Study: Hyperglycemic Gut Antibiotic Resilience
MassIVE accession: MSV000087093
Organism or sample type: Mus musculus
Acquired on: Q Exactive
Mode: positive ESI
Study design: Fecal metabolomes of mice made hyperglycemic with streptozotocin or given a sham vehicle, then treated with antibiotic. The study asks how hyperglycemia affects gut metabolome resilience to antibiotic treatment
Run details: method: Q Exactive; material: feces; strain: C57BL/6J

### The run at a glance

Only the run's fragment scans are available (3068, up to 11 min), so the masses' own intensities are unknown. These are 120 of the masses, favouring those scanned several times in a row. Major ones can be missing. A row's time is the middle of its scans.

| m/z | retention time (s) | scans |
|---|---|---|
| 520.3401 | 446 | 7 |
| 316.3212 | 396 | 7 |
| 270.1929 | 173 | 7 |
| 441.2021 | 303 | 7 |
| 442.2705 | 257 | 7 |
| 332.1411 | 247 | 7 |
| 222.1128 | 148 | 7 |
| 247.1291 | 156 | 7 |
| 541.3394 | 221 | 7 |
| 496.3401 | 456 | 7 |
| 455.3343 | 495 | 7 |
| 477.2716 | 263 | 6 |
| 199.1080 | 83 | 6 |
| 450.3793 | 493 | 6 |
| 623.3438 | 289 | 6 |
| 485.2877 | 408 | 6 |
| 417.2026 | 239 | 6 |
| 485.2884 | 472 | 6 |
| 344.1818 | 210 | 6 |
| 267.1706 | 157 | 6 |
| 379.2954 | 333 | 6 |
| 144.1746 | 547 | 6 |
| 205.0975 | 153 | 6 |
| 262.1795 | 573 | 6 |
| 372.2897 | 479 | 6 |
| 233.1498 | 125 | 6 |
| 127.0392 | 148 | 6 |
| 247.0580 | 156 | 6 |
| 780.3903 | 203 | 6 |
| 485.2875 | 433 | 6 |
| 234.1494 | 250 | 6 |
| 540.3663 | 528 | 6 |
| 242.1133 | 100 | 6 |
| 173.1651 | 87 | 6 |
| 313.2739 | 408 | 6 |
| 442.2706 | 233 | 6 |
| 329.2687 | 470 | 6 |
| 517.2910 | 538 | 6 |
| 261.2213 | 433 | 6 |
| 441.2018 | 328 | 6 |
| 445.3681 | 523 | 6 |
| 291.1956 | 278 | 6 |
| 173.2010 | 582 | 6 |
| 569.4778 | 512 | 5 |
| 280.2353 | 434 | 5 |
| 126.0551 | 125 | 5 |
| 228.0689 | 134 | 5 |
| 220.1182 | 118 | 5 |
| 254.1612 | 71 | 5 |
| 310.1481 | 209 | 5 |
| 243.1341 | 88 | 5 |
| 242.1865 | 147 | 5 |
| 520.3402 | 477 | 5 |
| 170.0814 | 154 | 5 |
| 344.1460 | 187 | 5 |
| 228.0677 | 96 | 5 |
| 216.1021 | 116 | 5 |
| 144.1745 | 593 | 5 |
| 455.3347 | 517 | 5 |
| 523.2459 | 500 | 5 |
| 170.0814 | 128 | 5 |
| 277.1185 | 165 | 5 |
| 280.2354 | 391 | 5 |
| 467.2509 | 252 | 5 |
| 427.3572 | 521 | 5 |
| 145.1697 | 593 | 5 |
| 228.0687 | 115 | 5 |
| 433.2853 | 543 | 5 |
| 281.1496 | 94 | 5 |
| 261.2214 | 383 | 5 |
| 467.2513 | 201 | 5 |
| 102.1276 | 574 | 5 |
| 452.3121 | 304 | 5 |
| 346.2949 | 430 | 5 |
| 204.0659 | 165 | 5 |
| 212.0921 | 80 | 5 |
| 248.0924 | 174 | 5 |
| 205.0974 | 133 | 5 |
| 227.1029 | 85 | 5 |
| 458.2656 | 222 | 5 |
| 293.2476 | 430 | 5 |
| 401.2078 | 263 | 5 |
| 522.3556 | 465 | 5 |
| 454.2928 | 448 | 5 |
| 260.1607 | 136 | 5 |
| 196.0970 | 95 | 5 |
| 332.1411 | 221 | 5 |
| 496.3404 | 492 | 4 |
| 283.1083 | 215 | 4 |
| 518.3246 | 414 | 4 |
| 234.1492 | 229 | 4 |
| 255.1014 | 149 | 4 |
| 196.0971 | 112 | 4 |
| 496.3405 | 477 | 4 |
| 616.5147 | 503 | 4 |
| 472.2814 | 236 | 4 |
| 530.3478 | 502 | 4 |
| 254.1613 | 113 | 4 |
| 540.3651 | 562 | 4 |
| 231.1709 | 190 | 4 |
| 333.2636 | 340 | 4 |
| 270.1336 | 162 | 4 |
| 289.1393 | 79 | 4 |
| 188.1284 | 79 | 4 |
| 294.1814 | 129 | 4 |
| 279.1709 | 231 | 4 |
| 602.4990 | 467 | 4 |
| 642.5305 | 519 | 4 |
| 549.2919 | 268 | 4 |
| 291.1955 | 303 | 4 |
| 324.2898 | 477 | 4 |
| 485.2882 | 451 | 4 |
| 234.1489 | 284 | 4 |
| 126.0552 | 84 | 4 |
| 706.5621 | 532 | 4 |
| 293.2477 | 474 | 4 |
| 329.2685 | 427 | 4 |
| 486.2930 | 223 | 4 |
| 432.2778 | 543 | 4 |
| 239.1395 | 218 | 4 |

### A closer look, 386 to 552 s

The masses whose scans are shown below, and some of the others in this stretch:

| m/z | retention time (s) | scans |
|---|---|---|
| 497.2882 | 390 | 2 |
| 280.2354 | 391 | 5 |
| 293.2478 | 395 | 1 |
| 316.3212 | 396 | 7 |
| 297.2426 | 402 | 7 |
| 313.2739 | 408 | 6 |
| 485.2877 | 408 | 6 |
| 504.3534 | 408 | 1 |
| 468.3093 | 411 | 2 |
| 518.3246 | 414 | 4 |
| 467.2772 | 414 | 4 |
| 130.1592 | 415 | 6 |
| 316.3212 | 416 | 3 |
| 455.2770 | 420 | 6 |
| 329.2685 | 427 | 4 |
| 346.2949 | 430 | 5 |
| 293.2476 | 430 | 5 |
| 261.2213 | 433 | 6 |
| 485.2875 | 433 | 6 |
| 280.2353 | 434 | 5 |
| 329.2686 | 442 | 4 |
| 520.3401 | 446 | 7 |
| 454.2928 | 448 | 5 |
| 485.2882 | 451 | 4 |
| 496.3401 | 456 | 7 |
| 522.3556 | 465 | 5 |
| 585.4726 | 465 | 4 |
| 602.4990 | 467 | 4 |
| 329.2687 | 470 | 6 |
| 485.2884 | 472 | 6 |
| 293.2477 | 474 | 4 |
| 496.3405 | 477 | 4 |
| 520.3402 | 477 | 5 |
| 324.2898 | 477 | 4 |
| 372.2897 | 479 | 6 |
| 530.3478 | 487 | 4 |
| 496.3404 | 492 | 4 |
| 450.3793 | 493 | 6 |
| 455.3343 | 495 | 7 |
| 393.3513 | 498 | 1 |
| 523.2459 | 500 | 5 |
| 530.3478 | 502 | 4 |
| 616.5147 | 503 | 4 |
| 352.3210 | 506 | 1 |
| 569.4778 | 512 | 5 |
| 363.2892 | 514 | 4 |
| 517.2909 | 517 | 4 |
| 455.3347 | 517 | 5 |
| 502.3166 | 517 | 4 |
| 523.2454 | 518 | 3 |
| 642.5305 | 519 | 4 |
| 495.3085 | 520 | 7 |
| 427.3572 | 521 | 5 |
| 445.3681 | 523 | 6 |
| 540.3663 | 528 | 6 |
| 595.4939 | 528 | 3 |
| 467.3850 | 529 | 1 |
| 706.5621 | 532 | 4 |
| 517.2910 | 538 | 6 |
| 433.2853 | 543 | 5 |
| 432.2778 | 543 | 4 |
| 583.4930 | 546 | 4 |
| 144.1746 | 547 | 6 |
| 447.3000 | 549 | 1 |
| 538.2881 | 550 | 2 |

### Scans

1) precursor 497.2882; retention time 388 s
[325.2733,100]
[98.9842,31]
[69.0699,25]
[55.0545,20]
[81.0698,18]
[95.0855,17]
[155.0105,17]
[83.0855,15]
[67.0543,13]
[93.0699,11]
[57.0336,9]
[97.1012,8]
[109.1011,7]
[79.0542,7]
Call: A weak lead: LPG 17:1, C23H45O9P, [M+H]+. Estimated probability 0.59.
Peaks: 55.0545 = C4H7+; 57.0336 = C3H5O+; 67.0543 = C5H7+; 69.0699 = C5H9+; 79.0542 = C6H7+; 81.0698 = C6H9+; 83.0855 = C6H11+; 93.0699 = C7H9+; 95.0855 = C7H11+; 97.1012 = C7H13+; 98.9842 = H4O4P+; 109.1011 = C8H13+; 155.0105 = C3H8O5P+; 325.2733 = C20H37O3+ loss of C3H9O6P

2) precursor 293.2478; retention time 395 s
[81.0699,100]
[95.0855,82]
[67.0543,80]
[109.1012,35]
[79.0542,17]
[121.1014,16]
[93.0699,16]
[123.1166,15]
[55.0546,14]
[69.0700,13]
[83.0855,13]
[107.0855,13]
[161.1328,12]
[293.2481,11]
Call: A weak lead: FA 18:3 methyl ester, C19H32O2, [M+H]+. Estimated probability 0.58.
Peaks: 55.0546 = C4H7+; 67.0543 = C5H7+; 69.0700 = C5H9+; 79.0542 = C6H7+; 81.0699 = C6H9+; 83.0855 = C6H11+; 93.0699 = C7H9+; 95.0855 = C7H11+ loss of C12H22O2; 107.0855 = C8H11+ loss of C11H22O2; 109.1012 = C8H13+ loss of C11H20O2; 121.1014 = C9H13+ loss of C10H20O2; 123.1166 = C9H15+ loss of C10H18O2; 161.1328 = C12H17+ loss of C7H16O2; 293.2481 = C19H33O2+ (precursor)

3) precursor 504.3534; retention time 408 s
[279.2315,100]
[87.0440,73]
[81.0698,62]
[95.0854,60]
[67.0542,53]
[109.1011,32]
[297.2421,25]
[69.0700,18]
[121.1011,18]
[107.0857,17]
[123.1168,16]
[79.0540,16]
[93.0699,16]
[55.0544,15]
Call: Tentative formulas, best first: C26H50NO8+ 0.84. Under C26H50NO8+: fragment formulas: 297.2421 C18H33O3+, 279.2315 C18H31O2+, 123.1168 C9H15+, 121.1011 C9H13+, 109.1011 C8H13+, 107.0857 C8H11+, 95.0854 C7H11+, 93.0699 C7H9+, 87.0440 C4H7O2+, 81.0698 C6H9+, 79.0540 C6H7+, 69.0700 C5H9+, 67.0542 C5H7+, 55.0544 C4H7+. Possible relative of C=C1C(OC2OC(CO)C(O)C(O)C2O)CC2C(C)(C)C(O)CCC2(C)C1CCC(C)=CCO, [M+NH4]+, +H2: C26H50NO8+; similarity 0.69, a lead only.

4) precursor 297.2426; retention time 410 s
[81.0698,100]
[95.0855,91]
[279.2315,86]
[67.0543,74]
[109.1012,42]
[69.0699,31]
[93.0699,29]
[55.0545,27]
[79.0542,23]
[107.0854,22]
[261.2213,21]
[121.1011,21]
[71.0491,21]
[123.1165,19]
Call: Composition C18H33O3+; not identified further. Estimated probability 1.00.
Peaks: 55.0545 = C4H7+; 67.0543 = C5H7+; 69.0699 = C5H9+; 71.0491 = C4H7O+; 79.0542 = C6H7+; 81.0698 = C6H9+; 93.0699 = C7H9+; 95.0855 = C7H11+; 107.0854 = C8H11+ loss of C10H22O3; 109.1012 = C8H13+ loss of C10H20O3; 121.1011 = C9H13+ loss of C9H20O3; 123.1165 = C9H15+ loss of C9H18O3; 261.2213 = C18H29O+ loss of 2 H2O; 279.2315 = C18H31O2+ loss of H2O

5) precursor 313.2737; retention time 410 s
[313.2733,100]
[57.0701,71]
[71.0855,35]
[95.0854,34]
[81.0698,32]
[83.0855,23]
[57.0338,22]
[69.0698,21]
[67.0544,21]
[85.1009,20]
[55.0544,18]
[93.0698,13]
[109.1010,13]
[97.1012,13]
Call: Composition C19H37O3+; not identified further. Estimated probability 1.00. Class: Glycerolipids.
Peaks: 55.0544 = C4H7+; 57.0338 = C3H5O+; 57.0701 = C4H9+; 67.0544 = C5H7+; 69.0698 = C5H9+; 71.0855 = C5H11+; 81.0698 = C6H9+; 83.0855 = C6H11+; 85.1009 = C6H13+; 93.0698 = C7H9+; 95.0854 = C7H11+; 97.1012 = C7H13+; 109.1010 = C8H13+; 313.2733 = C19H37O3+ (precursor)

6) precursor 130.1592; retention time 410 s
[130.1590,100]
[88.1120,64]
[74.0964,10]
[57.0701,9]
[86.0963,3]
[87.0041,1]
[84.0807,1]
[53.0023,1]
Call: Composition C8H20N+; not identified further. Estimated probability 1.00. Class: Organonitrogen compounds.
Peaks: 57.0701 = C4H9+ loss of C4H11N; 74.0964 = C4H12N+ loss of C4H8; 86.0963 = C5H12N+ loss of C3H8; 88.1120 = C5H14N+ loss of C3H6; 130.1590 = C8H20N+ (precursor)

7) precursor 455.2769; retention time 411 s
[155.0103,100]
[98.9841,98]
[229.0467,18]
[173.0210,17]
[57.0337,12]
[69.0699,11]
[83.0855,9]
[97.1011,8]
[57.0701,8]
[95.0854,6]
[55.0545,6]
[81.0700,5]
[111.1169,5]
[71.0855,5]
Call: Composition C21H44O8P+; not identified further. Estimated probability 0.98. Class: Glycerophospholipids.
Peaks: 55.0545 = C4H7+; 57.0337 = C3H5O+; 57.0701 = C4H9+; 69.0699 = C5H9+; 71.0855 = C5H11+; 81.0700 = C6H9+; 83.0855 = C6H11+; 95.0854 = C7H11+; 97.1011 = C7H13+; 98.9841 = H4O4P+; 111.1169 = C8H15+; 155.0103 = C3H8O5P+; 173.0210 = C3H10O6P+; 229.0467 = C6H14O7P+

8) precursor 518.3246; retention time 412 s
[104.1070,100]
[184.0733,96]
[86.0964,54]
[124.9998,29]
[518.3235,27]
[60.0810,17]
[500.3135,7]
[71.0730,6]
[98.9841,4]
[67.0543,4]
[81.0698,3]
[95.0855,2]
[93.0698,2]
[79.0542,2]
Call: LPC 18:3, C26H48NO7P, [M+H]+; lysophosphatidylcholine by its class-specific fragments. The chain is known only by its carbons and double bonds.
Peaks: 60.0810 = C3H10N+; 86.0964 = C5H12N+; 98.9841 = H4O4P+; 104.1070 = C5H14NO+; 124.9998 = C2H6O4P+; 184.0733 = C5H15NO4P+; 500.3135 = C26H47NO6P+ loss of H2O; 518.3235 = C26H49NO7P+ (precursor)

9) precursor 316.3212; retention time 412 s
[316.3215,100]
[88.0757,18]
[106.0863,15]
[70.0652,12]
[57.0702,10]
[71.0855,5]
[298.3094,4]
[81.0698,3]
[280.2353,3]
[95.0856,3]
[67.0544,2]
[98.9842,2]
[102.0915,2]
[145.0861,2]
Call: Composition C19H42NO2+; not identified further. Estimated probability 1.00.
Peaks: 57.0702 = C4H9+; 67.0544 = C5H7+; 71.0855 = C5H11+; 81.0698 = C6H9+; 95.0856 = C7H11+; 298.3094 = C19H40NO+ loss of H2O; 316.3215 = C19H42NO2+ (precursor)

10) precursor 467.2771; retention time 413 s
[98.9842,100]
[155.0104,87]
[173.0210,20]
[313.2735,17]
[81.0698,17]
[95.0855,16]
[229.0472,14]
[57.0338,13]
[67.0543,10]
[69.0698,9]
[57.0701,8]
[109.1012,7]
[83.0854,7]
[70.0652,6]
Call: C22H44O8P+; most likely C22H43O8P as [M+H]+. No structure assigned. Estimated probability 0.91. Class: Glycerophospholipids.
Peaks: 57.0338 = C3H5O+; 57.0701 = C4H9+; 67.0543 = C5H7+; 69.0698 = C5H9+; 81.0698 = C6H9+; 83.0854 = C6H11+; 95.0855 = C7H11+; 98.9842 = H4O4P+; 109.1012 = C8H13+; 155.0104 = C3H8O5P+; 173.0210 = C3H10O6P+; 229.0472 = C6H14O7P+; 313.2735 = C19H37O3+ loss of C3H7O5P

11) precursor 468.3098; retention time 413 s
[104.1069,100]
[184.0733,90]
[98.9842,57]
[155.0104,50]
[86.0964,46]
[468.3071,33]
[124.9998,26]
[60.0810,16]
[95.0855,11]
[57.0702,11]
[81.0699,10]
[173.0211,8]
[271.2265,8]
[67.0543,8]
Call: [M+H]+ of LPC 14:0, C22H46NO7P (rule-based lipid annotation). The spectrum gives chain length, not branching or attachment site.
Peaks: 57.0702 = C4H9+; 60.0810 = C3H10N+; 67.0543 = C5H7+; 81.0699 = C6H9+; 86.0964 = C5H12N+; 95.0855 = C7H11+; 98.9842 = H4O4P+; 104.1069 = C5H14NO+; 124.9998 = C2H6O4P+; 155.0104 = C3H8O5P+; 173.0211 = C3H10O6P+; 184.0733 = C5H15NO4P+; 271.2265 = C16H31O3+ loss of C6H16NO4P; 468.3071 = C22H47NO7P+ (precursor)

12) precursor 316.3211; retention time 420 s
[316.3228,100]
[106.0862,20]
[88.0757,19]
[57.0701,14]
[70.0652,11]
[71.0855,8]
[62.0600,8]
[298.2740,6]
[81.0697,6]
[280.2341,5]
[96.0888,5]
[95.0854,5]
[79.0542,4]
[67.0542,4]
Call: C19H42NO2+; most likely C19H41NO2 as [M+H]+. No structure assigned. This scan alone may not settle the call. Estimated probability 0.89.
Peaks: 57.0701 = C4H9+; 62.0600 = C2H8NO+; 67.0542 = C5H7+; 70.0652 = C4H8N+; 71.0855 = C5H11+; 79.0542 = C6H7+; 81.0697 = C6H9+; 88.0757 = C4H10NO+; 95.0854 = C7H11+; 106.0862 = C4H12NO2+; 316.3228 = C19H42NO2+ (precursor)
Structure candidates, most likely first: 2-[2-hydroxyethyl(pentadecyl)amino]ethanol, CCCCCCCCCCCCCCCN(CCO)CCO as [M+H]+ 39%; FA 19:0, CCCCCCCCCCCCCCCCCCC(=O)O as [M+NH4]+ 11%; Methyl stearate, CCCCCCCCCCCCCCCCCC(=O)OC as [M+NH4]+ 10%; not listed 40%

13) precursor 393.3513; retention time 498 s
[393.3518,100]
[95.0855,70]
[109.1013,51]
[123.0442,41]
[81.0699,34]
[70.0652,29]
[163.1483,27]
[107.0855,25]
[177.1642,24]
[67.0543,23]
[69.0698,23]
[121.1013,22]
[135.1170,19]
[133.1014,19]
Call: By mass alone: 163.1483 C12H19+, 135.1170 C10H15+, 133.1014 C10H13+, 123.0442 C7H7O2+, 121.1013 C9H13+, 109.1013 C8H13+, 107.0855 C8H11+, 95.0855 C7H11+, 81.0699 C6H9+, 70.0652 C4H8N+, 69.0698 C5H9+, 67.0543 C5H7+. Possible markers: 70.0652 (proline immonium).

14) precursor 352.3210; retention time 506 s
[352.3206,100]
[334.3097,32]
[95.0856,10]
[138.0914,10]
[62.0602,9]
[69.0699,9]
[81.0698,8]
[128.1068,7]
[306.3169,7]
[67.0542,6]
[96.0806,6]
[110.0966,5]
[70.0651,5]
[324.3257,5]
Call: Composition C22H42NO2+; not identified further. This scan alone may not settle the call. Estimated probability 0.97.
Peaks: 62.0602 = C2H8NO+; 67.0542 = C5H7+; 69.0699 = C5H9+; 70.0651 = C4H8N+; 81.0698 = C6H9+; 95.0856 = C7H11+; 96.0806 = C6H10N+; 110.0966 = C7H12N+; 128.1068 = C7H14NO+; 138.0914 = C8H12NO+; 324.3257 = C21H42NO+ loss of CO; 334.3097 = C22H40NO+ loss of H2O; 352.3206 = C22H42NO2+ (precursor)

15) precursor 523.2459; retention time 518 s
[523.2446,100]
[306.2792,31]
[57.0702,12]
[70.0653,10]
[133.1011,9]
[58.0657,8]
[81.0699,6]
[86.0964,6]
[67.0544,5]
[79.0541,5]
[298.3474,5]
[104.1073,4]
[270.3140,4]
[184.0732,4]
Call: By mass alone: 133.1011 C10H13+, 104.1073 C5H14NO+, 86.0964 C5H12N+, 81.0699 C6H9+, 79.0541 C6H7+, 70.0653 C4H8N+, 67.0544 C5H7+, 58.0657 C3H8N+, 57.0702 C4H9+. Possible markers: 70.0653 (proline immonium).

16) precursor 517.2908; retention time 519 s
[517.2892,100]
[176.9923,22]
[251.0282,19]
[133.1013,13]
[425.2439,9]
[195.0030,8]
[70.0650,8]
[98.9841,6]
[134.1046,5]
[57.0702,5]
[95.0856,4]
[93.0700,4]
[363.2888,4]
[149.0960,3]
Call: By mass alone: 149.0960 C10H13O+, 133.1013 C10H13+, 95.0856 C7H11+, 93.0700 C7H9+, 70.0650 C4H8N+, 57.0702 C4H9+. Possible markers: 70.0650 (proline immonium).

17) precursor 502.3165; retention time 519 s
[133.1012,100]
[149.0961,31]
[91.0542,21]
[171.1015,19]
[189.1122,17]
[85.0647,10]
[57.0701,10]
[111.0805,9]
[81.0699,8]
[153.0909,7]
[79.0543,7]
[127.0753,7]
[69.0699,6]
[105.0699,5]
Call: C29H40O6, [M+NH4]+: CCCc1ccc(C2OC(C(O)CO)C3OC(c4ccc(CCC)cc4)OC(CCC)C3O2)cc1 or an isomer (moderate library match). Belongs to Benzene and substituted derivatives.
Peaks: 79.0543 = C6H7+; 85.0647 = C5H9O+; 91.0542 = C7H7+; 105.0699 = C8H9+; 133.1012 = C10H13+; 149.0961 = C10H13O+; 153.0909 = C9H13O2+; 171.1015 = C9H15O3+; 189.1122 = C9H17O4+

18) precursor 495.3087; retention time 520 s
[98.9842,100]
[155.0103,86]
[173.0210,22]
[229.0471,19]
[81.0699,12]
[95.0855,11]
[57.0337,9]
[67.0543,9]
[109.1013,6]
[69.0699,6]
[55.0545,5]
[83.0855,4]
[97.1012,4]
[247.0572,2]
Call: C24H48O8P+; most likely C24H47O8P as [M+H]+. No structure assigned. Estimated probability 0.99. Class: Glycerophospholipids.
Peaks: 55.0545 = C4H7+; 57.0337 = C3H5O+; 67.0543 = C5H7+; 69.0699 = C5H9+; 81.0699 = C6H9+; 83.0855 = C6H11+; 95.0855 = C7H11+; 98.9842 = H4O4P+; 109.1013 = C8H13+; 155.0103 = C3H8O5P+; 173.0210 = C3H10O6P+; 229.0471 = C6H14O7P+

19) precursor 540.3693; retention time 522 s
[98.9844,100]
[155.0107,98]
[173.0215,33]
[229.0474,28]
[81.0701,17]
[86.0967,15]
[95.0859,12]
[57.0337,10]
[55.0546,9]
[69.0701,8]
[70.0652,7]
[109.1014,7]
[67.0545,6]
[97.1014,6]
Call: By mass alone: 109.1014 C8H13+, 97.1014 C7H13+, 95.0859 C7H11+, 86.0967 C5H12N+, 81.0701 C6H9+, 70.0652 C4H8N+, 69.0701 C5H9+, 67.0545 C5H7+, 57.0337 C3H5O+, 55.0546 C4H7+. Possible markers: 86.0967 (leucine or isoleucine immonium).

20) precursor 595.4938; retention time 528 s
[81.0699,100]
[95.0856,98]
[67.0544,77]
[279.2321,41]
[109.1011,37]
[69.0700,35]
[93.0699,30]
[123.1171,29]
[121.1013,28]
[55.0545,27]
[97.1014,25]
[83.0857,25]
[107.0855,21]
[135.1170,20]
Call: Tentative composition C36H67O6+.
Peaks: 55.0545 = C4H7+; 67.0544 = C5H7+; 69.0700 = C5H9+; 81.0699 = C6H9+; 83.0857 = C6H11+; 93.0699 = C7H9+; 95.0856 = C7H11+; 97.1014 = C7H13+; 107.0855 = C8H11+; 109.1011 = C8H13+; 121.1013 = C9H13+; 123.1171 = C9H15+; 135.1170 = C10H15+; 279.2321 = C18H31O2+

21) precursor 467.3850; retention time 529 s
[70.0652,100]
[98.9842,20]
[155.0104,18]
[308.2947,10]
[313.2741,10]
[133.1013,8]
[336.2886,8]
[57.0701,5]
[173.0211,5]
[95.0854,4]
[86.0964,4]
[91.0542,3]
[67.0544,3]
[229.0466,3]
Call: By mass alone: 133.1013 C10H13+, 70.0652 C4H8N+, 57.0701 C4H9+. Possible markers: 70.0652 (proline immonium). Tentative formulas, best first: C27H51N2O4+ 0.32.

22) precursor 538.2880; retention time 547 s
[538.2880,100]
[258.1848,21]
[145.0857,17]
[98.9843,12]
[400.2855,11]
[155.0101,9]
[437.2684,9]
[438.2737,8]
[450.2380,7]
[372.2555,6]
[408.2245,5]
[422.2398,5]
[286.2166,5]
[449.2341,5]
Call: By mass alone: 145.0857 C7H13O3+.

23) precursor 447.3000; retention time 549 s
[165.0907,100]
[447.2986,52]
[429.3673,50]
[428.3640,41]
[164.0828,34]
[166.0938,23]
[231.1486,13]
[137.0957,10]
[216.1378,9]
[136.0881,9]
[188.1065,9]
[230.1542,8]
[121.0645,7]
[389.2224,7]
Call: By mass alone: 137.0957 C9H13O+, 121.0645 C8H9O+.

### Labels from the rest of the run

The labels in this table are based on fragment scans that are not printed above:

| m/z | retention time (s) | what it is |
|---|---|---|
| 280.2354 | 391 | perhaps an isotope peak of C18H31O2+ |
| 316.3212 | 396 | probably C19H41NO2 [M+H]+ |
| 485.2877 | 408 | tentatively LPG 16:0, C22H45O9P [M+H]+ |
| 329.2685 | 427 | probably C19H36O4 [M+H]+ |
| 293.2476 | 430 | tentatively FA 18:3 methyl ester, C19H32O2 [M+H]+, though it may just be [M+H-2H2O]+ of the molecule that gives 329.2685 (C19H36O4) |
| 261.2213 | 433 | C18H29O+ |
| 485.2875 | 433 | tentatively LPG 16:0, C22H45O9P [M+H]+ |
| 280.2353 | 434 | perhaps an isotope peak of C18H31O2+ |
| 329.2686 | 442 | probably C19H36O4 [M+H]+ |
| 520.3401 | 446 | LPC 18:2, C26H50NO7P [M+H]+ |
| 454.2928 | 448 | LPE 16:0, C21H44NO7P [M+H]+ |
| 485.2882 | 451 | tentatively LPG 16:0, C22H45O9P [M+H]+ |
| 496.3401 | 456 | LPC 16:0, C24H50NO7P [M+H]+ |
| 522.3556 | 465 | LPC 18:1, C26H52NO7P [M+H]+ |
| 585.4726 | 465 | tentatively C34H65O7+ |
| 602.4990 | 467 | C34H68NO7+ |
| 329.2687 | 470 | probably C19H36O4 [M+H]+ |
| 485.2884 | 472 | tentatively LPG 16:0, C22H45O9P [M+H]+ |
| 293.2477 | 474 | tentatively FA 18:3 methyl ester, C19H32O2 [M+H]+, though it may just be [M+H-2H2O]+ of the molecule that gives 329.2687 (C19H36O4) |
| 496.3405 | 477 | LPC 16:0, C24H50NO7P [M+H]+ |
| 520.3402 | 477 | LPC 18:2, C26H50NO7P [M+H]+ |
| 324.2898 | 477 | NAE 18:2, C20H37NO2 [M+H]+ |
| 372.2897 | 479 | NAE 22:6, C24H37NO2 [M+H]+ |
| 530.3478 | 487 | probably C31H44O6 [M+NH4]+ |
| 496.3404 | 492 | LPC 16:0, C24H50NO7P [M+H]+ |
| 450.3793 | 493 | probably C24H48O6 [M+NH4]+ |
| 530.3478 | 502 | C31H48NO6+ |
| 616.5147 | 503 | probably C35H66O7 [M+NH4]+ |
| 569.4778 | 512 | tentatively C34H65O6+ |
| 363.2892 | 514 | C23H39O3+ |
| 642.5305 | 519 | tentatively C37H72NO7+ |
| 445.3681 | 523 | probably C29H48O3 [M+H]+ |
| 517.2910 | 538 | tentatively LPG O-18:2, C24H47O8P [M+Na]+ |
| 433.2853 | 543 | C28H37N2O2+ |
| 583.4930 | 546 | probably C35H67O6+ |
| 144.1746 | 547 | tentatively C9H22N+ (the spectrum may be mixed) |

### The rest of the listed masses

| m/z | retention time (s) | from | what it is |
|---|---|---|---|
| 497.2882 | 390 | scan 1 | tentatively LPG 17:1, C23H45O9P [M+H]+ |
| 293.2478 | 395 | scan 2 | tentatively FA 18:3 methyl ester, C19H32O2 [M+H]+ |
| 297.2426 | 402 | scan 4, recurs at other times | C18H33O3+ (perhaps background, or a peak's tail) |
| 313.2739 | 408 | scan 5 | C19H37O3+ |
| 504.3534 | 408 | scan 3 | unlabelled |
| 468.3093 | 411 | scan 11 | LPC 14:0, C22H46NO7P [M+H]+ |
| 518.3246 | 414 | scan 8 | LPC 18:3, C26H48NO7P [M+H]+ |
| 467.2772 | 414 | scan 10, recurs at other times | probably C22H43O8P [M+H]+ (perhaps background, or a peak's tail) |
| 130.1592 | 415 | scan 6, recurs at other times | C8H20N+ (perhaps background, or a peak's tail) |
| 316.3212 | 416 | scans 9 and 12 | probably C19H41NO2 [M+H]+ |
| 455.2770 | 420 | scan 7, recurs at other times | C21H44O8P+ (perhaps background, or a peak's tail) |
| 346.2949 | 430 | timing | probably [M+NH4]+ of the molecule that gives 329.2685 (C19H36O4) |
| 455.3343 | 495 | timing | probably [M+Na]+ of the molecule that gives 450.3793 (C24H48O6) |
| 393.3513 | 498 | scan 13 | unlabelled |
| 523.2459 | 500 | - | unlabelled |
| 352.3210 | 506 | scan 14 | probably C22H42NO2+ |
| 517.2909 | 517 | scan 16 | unlabelled |
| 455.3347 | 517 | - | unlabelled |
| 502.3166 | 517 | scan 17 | tentatively CCCc1ccc(C2OC(C(O)CO)C3OC(c4ccc(CCC)cc4)OC(CCC)C3O2)cc1 or an isomer, C29H40O6 [M+NH4]+ |
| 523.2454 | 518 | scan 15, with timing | probably [M+K]+ of the molecule that gives 502.3166 (C29H40O6) |
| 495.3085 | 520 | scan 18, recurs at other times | probably C24H47O8P [M+H]+ (perhaps background, or a peak's tail) |
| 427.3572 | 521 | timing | probably [M+H-H2O]+ of the molecule that gives 445.3681 (C29H48O3) |
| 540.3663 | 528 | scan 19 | unlabelled |
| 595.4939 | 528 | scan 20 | tentatively C36H67O6+ |
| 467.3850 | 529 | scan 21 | unlabelled |
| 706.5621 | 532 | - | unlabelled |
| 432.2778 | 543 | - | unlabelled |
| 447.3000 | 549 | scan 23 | unlabelled |
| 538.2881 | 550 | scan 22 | unlabelled |

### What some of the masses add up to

- At 427 s, 2 masses probably come from one molecule, C19H36O4: 329.2685 [M+H]+ and 346.2949 [M+NH4]+.
- At 493 s, 2 masses probably come from one molecule, C24H48O6: 450.3793 [M+NH4]+ and 455.3343 [M+Na]+.
- At 517 s, 2 masses probably come from one molecule, tentatively CCCc1ccc(C2OC(C(O)CO)C3OC(c4ccc(CCC)cc4)OC(CCC)C3O2)cc1 or an isomer (C29H40O6): 502.3166 [M+NH4]+ and 523.2454 [M+K]+.
- At 523 s, 2 masses probably come from one molecule, C29H48O3: 445.3681 [M+H]+ and 427.3572 [M+H-H2O]+.